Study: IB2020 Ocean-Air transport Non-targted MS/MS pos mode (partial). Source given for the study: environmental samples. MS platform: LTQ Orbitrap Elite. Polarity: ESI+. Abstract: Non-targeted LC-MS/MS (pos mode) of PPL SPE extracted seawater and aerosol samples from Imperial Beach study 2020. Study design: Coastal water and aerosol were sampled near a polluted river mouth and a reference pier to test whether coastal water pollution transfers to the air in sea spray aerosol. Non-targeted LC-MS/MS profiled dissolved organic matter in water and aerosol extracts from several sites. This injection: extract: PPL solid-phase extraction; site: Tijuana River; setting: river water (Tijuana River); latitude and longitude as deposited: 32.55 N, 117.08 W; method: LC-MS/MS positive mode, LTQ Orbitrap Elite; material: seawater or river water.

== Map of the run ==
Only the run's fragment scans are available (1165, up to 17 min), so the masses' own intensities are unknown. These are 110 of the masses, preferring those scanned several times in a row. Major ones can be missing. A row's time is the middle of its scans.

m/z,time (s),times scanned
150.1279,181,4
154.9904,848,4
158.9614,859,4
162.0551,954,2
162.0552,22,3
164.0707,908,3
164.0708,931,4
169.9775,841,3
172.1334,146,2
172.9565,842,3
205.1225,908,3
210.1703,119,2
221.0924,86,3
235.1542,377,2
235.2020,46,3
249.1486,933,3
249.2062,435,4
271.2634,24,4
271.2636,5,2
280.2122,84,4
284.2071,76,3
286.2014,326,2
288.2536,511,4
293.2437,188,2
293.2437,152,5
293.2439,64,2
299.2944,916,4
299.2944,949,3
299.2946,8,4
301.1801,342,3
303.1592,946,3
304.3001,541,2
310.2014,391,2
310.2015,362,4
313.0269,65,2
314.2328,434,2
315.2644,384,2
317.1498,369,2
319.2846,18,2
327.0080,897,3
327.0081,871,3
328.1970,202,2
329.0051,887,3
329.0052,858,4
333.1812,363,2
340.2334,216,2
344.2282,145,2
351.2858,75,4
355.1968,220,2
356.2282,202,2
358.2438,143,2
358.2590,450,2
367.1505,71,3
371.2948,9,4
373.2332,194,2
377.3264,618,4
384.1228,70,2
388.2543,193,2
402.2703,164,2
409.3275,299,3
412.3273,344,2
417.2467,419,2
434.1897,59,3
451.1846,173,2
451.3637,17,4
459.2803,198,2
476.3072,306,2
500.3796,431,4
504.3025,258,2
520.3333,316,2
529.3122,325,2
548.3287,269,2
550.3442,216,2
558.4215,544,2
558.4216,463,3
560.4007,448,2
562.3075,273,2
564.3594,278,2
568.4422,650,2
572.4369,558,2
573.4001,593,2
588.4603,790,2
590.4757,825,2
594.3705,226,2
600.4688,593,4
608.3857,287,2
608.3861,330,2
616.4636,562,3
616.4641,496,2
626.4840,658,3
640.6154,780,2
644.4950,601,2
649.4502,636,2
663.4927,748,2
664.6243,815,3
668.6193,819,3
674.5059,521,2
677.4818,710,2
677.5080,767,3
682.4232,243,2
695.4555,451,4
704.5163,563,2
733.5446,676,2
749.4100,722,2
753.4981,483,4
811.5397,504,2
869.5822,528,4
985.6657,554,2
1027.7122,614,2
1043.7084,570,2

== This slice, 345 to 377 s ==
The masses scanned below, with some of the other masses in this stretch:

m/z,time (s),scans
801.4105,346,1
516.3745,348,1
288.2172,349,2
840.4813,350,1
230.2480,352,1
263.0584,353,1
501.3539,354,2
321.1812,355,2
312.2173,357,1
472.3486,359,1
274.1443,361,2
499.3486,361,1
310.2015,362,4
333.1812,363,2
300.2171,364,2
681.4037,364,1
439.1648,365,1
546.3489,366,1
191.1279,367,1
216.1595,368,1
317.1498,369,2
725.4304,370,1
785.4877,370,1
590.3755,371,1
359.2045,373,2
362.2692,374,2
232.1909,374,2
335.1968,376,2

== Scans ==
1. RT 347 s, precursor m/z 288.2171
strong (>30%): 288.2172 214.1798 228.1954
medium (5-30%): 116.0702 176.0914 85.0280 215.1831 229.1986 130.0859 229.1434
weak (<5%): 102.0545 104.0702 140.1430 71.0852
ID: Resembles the [M+H]+ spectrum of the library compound (CCCCCCCCCNC(CC(=O)O)C(=O)O, m/z 260.1856); the precursor differs by +C2H4. (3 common, 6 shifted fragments) Ion C15H30NO4+, neutral C15H29NO4. Treat the relationship as a lead only.
Peak assignments: 288.2172 = C15H30NO4+ precursor; 228.1954 = C13H26NO2+; 214.1798 = C12H24NO2+; 130.0859 = C6H12NO2+; 116.0702 = C5H10NO2+; 102.0545 = C4H8NO2+; 71.0852 = C5H11+

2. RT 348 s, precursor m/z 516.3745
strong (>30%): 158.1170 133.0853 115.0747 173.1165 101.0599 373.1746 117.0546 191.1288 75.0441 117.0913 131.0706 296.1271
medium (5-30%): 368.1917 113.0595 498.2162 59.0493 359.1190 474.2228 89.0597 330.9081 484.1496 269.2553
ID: Ion formula probably C24H54NO10+. This scan alone may not settle the call.
Peak assignments: 191.1288 = C12H17NO+•; 173.1165 = C9H17O3+; 158.1170 = C8H16NO2+; 133.0853 = C6H13O3+; 131.0706 = C6H11O3+; 117.0913 = C6H13O2+; 117.0546 = C5H9O3+; 115.0747 = C6H11O2+; 113.0595 = C6H9O2+; 101.0599 = C5H9O2+; 89.0597 = C4H9O2+; 75.0441 = C3H7O2+; 59.0493 = C3H7O+

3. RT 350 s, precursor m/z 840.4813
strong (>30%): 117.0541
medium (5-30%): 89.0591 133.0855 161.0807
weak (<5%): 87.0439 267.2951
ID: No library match. No formula scored well. Small ions: 133.0855 C6H13O3+, 117.0541 C5H9O3+, 89.0591 C4H9O2+.

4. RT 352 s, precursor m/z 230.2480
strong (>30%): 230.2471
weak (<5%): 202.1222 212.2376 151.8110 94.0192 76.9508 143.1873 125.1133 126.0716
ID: Ion formula probably C14H32NO+.

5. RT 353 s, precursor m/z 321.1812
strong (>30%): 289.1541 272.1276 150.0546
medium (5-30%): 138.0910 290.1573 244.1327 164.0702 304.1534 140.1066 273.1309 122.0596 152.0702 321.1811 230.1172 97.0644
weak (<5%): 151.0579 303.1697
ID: Ion C17H25N2O4+, likely [M+H]+ of C17H24N2O4; structure open.
Peak assignments: 321.1811 = C17H25N2O4+ precursor; 304.1534 = C17H22NO4+; 289.1541 = C16H21N2O3+; 272.1276 = C16H18NO3+; 244.1327 = C15H18NO2+; 230.1172 = C14H16NO2+; 164.0702 = C9H10NO2+; 152.0702 = C8H10NO2+; 150.0546 = C8H8NO2+; 140.1066 = C8H14NO+; 138.0910 = C8H12NO+; 122.0596 = C7H8NO+; 97.0644 = C6H9O+

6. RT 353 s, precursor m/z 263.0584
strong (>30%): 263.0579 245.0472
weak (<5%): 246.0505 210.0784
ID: [M+H]+ of C13H11ClN2O2: Clonixin, Cc1c(Cl)cccc1Nc1ncccc1C(=O)O.
Peak assignments: 263.0579 = C13H12ClN2O2+ precursor; 245.0472 = C13H10ClN2O+
Possible structures for C13H11ClN2O2 [M+H]+ (probability): 0.94 Clonixin, Cc1c(Cl)cccc1Nc1ncccc1C(=O)O; 0.06 not listed

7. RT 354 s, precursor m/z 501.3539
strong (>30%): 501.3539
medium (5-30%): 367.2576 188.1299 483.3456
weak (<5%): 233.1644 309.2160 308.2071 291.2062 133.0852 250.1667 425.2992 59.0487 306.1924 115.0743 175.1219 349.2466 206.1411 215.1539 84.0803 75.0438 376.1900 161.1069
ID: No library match. No formula scored well. Small ions: 161.1069 C10H13N2+, 133.0852 C6H13O3+, 84.0803 C5H10N+, 75.0438 C3H7O2+, 59.0487 C3H7O+. Often a marker: 133.0852 (polyethylene glycol unit), 84.0803 (lysine or pipecolate immonium); isomers are possible.

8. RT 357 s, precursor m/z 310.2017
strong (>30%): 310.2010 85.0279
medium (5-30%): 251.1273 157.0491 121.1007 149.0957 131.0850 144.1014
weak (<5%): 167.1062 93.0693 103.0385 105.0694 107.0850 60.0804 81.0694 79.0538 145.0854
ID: Level 3: CAR 10:3 | C17H27NO4 | [M+H]+.
Peak assignments: 310.2010 = C17H28NO4+ precursor; 251.1273 = C14H19O4+; 167.1062 = C10H15O2+; 157.0491 = C7H9O4+; 149.0957 = C10H13O+; 144.1014 = C7H14NO2+; 131.0850 = C10H11+; 121.1007 = C9H13+; 107.0850 = C8H11+; 105.0694 = C8H9+; 103.0385 = C4H7O3+; 93.0693 = C7H9+; 85.0279 = C4H5O2+

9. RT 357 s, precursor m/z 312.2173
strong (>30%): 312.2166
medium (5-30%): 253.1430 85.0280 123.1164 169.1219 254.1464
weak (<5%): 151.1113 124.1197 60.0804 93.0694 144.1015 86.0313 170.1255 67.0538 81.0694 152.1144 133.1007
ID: Lipid: CAR 10:2 (C17H29NO4, [M+H]+).
Peak assignments: 312.2166 = C17H30NO4+ precursor; 253.1430 = C14H21O4+; 169.1219 = C10H17O2+; 151.1113 = C10H15O+; 144.1015 = C7H14NO2+; 123.1164 = C9H15+; 93.0694 = C7H9+; 85.0280 = C4H5O2+; 60.0804 = C3H10N+

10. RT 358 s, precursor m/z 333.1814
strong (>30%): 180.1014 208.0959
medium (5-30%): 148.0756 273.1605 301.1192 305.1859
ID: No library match. Ranked ion formulas (unconfirmed): C18H25N2O4+ 0.51. The first would be C18H24N2O4 as [M+H]+. Under C18H25N2O4+: fragment formulas: 208.0959 C11H14NO3+, 180.1014 C10H14NO2+, 148.0756 C9H10NO+.

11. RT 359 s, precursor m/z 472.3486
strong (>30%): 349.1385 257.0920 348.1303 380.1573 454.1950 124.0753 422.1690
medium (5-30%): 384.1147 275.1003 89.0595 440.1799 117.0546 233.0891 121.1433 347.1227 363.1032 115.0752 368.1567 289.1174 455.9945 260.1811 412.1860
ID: Composition C22H50NO9+; not identified further. This scan alone may not settle the call.

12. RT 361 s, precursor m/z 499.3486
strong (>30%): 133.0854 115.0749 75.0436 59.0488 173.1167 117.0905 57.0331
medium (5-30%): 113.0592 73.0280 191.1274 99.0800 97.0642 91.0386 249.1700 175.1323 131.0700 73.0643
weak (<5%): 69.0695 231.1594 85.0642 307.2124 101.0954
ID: Composition C24H51O10+; not identified further.
Peak assignments: 191.1274 = C9H19O4+; 175.1323 = C9H19O3+; 173.1167 = C9H17O3+; 133.0854 = C6H13O3+; 131.0700 = C6H11O3+; 117.0905 = C6H13O2+; 115.0749 = C6H11O2+; 113.0592 = C6H9O2+; 99.0800 = C6H11O+; 97.0642 = C6H9O+; 91.0386 = C3H7O3+; 75.0436 = C3H7O2+; 73.0643 = C4H9O+; 73.0280 = C3H5O2+; 69.0695 = C5H9+; 59.0488 = C3H7O+; 57.0331 = C3H5O+

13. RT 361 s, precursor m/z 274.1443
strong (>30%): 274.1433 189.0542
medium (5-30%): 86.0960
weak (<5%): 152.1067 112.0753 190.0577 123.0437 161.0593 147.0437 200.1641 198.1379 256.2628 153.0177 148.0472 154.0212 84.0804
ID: [M+H]+ of C16H19NO3; best candidate, uncertain: O=C(C=CC=Cc1ccc(O)c(O)c1)N1CCCCC1.
Peak assignments: 274.1433 = C16H20NO3+ precursor; 189.0542 = C11H9O3+; 161.0593 = C10H9O2+; 152.1067 = C9H14NO+; 147.0437 = C9H7O2+; 123.0437 = C7H7O2+; 112.0753 = C6H10NO+; 86.0960 = C5H12N+
Possible structures for C16H19NO3 [M+H]+ (probability): 0.65 O=C(C=CC=Cc1ccc(O)c(O)c1)N1CCCCC1; 0.35 not listed

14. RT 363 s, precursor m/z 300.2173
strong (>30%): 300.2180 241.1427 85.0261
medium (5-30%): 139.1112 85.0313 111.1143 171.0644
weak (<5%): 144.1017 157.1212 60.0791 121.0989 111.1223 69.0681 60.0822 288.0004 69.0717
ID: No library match. No formula scored well. Losses from the precursor: C3H9N to 241.1427. Small ions: 171.0644 C8H11O4+, 144.1017 C7H14NO2+, 139.1112 C9H15O+.

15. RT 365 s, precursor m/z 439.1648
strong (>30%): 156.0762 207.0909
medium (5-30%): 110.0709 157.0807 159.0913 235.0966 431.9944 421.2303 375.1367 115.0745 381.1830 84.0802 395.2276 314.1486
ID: Tentatively CCCC(O)c1nc(Cl)c(CO)n1Cc1ccc(-c2ccccc2-c2nn[nH]n2)cc1 or a related isomer (C22H23ClN6O2, [M+H]+). This scan alone may not settle the call.
Peak assignments: 235.0966 = C14H11N4+; 207.0909 = C14H11N2+; 159.0913 = C10H11N2+; 156.0762 = C6H10N3O2+; 115.0745 = C6H11O2+; 110.0709 = C5H8N3+; 84.0802 = C5H10N+
Possible structures for C22H23ClN6O2 [M+H]+ (probability): 0.20 CCCC(O)c1nc(Cl)c(CO)n1Cc1ccc(-c2ccccc2-c2nn[nH]n2)cc1; 0.13 CC(O)CCc1nc(Cl)c(CO)n1Cc1ccc(-c2ccccc2-c2nn[nH]n2)cc1; 0.08 CCCCc1nc(Cl)c(C(O)O)n1Cc1ccc(-c2ccccc2-c2nn[nH]n2)cc1; 0.59 not listed

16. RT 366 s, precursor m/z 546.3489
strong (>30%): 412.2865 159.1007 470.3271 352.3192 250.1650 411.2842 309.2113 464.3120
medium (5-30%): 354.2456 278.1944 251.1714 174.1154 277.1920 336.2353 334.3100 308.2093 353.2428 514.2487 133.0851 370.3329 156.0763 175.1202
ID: Composition C24H52NO12+; not identified further. This scan alone may not settle the call.

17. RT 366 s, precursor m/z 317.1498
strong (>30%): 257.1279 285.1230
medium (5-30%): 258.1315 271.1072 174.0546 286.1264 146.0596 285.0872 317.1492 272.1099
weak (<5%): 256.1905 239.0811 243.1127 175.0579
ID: Ion C17H21N2O4+, likely [M+H]+ of C17H20N2O4; structure open.
Peak assignments: 317.1492 = C17H21N2O4+ precursor; 285.1230 = C16H17N2O3+; 271.1072 = C15H15N2O3+; 257.1279 = C15H17N2O2+; 174.0546 = C10H8NO2+; 146.0596 = C9H8NO+

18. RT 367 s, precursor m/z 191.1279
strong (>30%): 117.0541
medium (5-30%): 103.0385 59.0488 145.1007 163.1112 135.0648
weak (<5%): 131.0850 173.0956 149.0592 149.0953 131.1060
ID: Ion C9H19O4+, likely [M+H]+ of C9H18O4; structure open.
Peak assignments: 135.0648 = C5H11O4+; 117.0541 = C5H9O3+; 103.0385 = C4H7O3+; 59.0488 = C3H7O+

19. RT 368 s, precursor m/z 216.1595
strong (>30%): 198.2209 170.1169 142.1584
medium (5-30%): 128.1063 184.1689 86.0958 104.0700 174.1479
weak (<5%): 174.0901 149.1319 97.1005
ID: Composition C11H22NO3+; not identified further. Likely class: Carboxylic acids and derivatives.
Peak assignments: 174.1479 = C9H20NO2+; 170.1169 = C9H16NO2+; 142.1584 = C9H20N+; 128.1063 = C7H14NO+; 104.0700 = C4H10NO2+; 86.0958 = C5H12N+

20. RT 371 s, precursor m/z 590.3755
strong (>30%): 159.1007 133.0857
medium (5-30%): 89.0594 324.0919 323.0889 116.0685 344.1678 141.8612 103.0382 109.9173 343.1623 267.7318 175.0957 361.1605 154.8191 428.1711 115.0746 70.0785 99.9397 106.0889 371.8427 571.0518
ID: Ion formula probably C26H56NO13+.
Peak assignments: 175.0957 = C8H15O4+; 159.1007 = C8H15O3+; 133.0857 = C6H13O3+; 115.0746 = C6H11O2+; 103.0382 = C4H7O3+; 89.0594 = C4H9O2+

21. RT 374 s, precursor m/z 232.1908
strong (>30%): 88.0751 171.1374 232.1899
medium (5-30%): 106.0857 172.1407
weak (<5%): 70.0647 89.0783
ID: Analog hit: Lauryl diethanolamide | CCCCCCCCCCCC(=O)N(CCO)CCO | [M+H]+ | delta -56.0626 | -C4H8. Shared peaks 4, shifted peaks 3. That gives C12H25NO3 ([M+H]+). Probably C4H8 fewer (shorter chain); the site is not known. The scaffold is a hypothesis.
Peak assignments: 232.1899 = C12H26NO3+ precursor; 171.1374 = C10H19O2+; 106.0857 = C4H12NO2+; 88.0751 = C4H10NO+; 70.0647 = C4H8N+

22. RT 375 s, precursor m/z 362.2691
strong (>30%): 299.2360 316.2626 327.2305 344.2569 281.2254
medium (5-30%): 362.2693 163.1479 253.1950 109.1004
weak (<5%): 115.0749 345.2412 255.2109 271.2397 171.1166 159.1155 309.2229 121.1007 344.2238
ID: Composition C22H36NO3+; not identified further.
Peak assignments: 362.2693 = C22H36NO3+ precursor; 344.2569 = C22H34NO2+; 327.2305 = C22H31O2+; 316.2626 = C21H34NO+; 299.2360 = C21H31O+; 281.2254 = C21H29+; 163.1479 = C12H19+; 115.0749 = C6H11O2+; 109.1004 = C8H13+

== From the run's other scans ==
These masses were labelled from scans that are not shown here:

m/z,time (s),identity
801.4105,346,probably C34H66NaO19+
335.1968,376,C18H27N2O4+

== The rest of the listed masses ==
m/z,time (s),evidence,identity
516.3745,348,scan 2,tentatively C24H54NO10+
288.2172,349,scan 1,probably C15H29NO4 [M+H]+
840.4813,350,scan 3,unknown
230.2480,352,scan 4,tentatively C14H32NO+
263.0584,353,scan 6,"Clonixin, C13H11ClN2O2 [M+H]+"
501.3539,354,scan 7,unknown
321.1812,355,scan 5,probably C17H24N2O4 [M+H]+
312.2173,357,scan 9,"CAR 10:2, C17H29NO4 [M+H]+"
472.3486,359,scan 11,probably C22H50NO9+
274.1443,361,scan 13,"tentatively O=C(C=CC=Cc1ccc(O)c(O)c1)N1CCCCC1, C16H19NO3 [M+H]+"
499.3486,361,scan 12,C24H51O10+
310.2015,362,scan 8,"CAR 10:3, C17H27NO4 [M+H]+"
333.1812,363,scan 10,unknown
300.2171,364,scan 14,unknown
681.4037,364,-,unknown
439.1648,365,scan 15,"tentatively CCCC(O)c1nc(Cl)c(CO)n1Cc1ccc(-c2ccccc2-c2nn[nH]n2)cc1 or an isomer, C22H23ClN6O2 [M+H]+"
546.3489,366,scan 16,probably C24H52NO12+
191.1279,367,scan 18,probably C9H18O4 [M+H]+
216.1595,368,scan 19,C11H22NO3+
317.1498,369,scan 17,probably C17H20N2O4 [M+H]+
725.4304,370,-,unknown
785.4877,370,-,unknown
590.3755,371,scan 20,tentatively C26H56NO13+
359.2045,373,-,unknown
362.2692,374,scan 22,C22H36NO3+
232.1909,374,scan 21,probably C12H25NO3 [M+H]+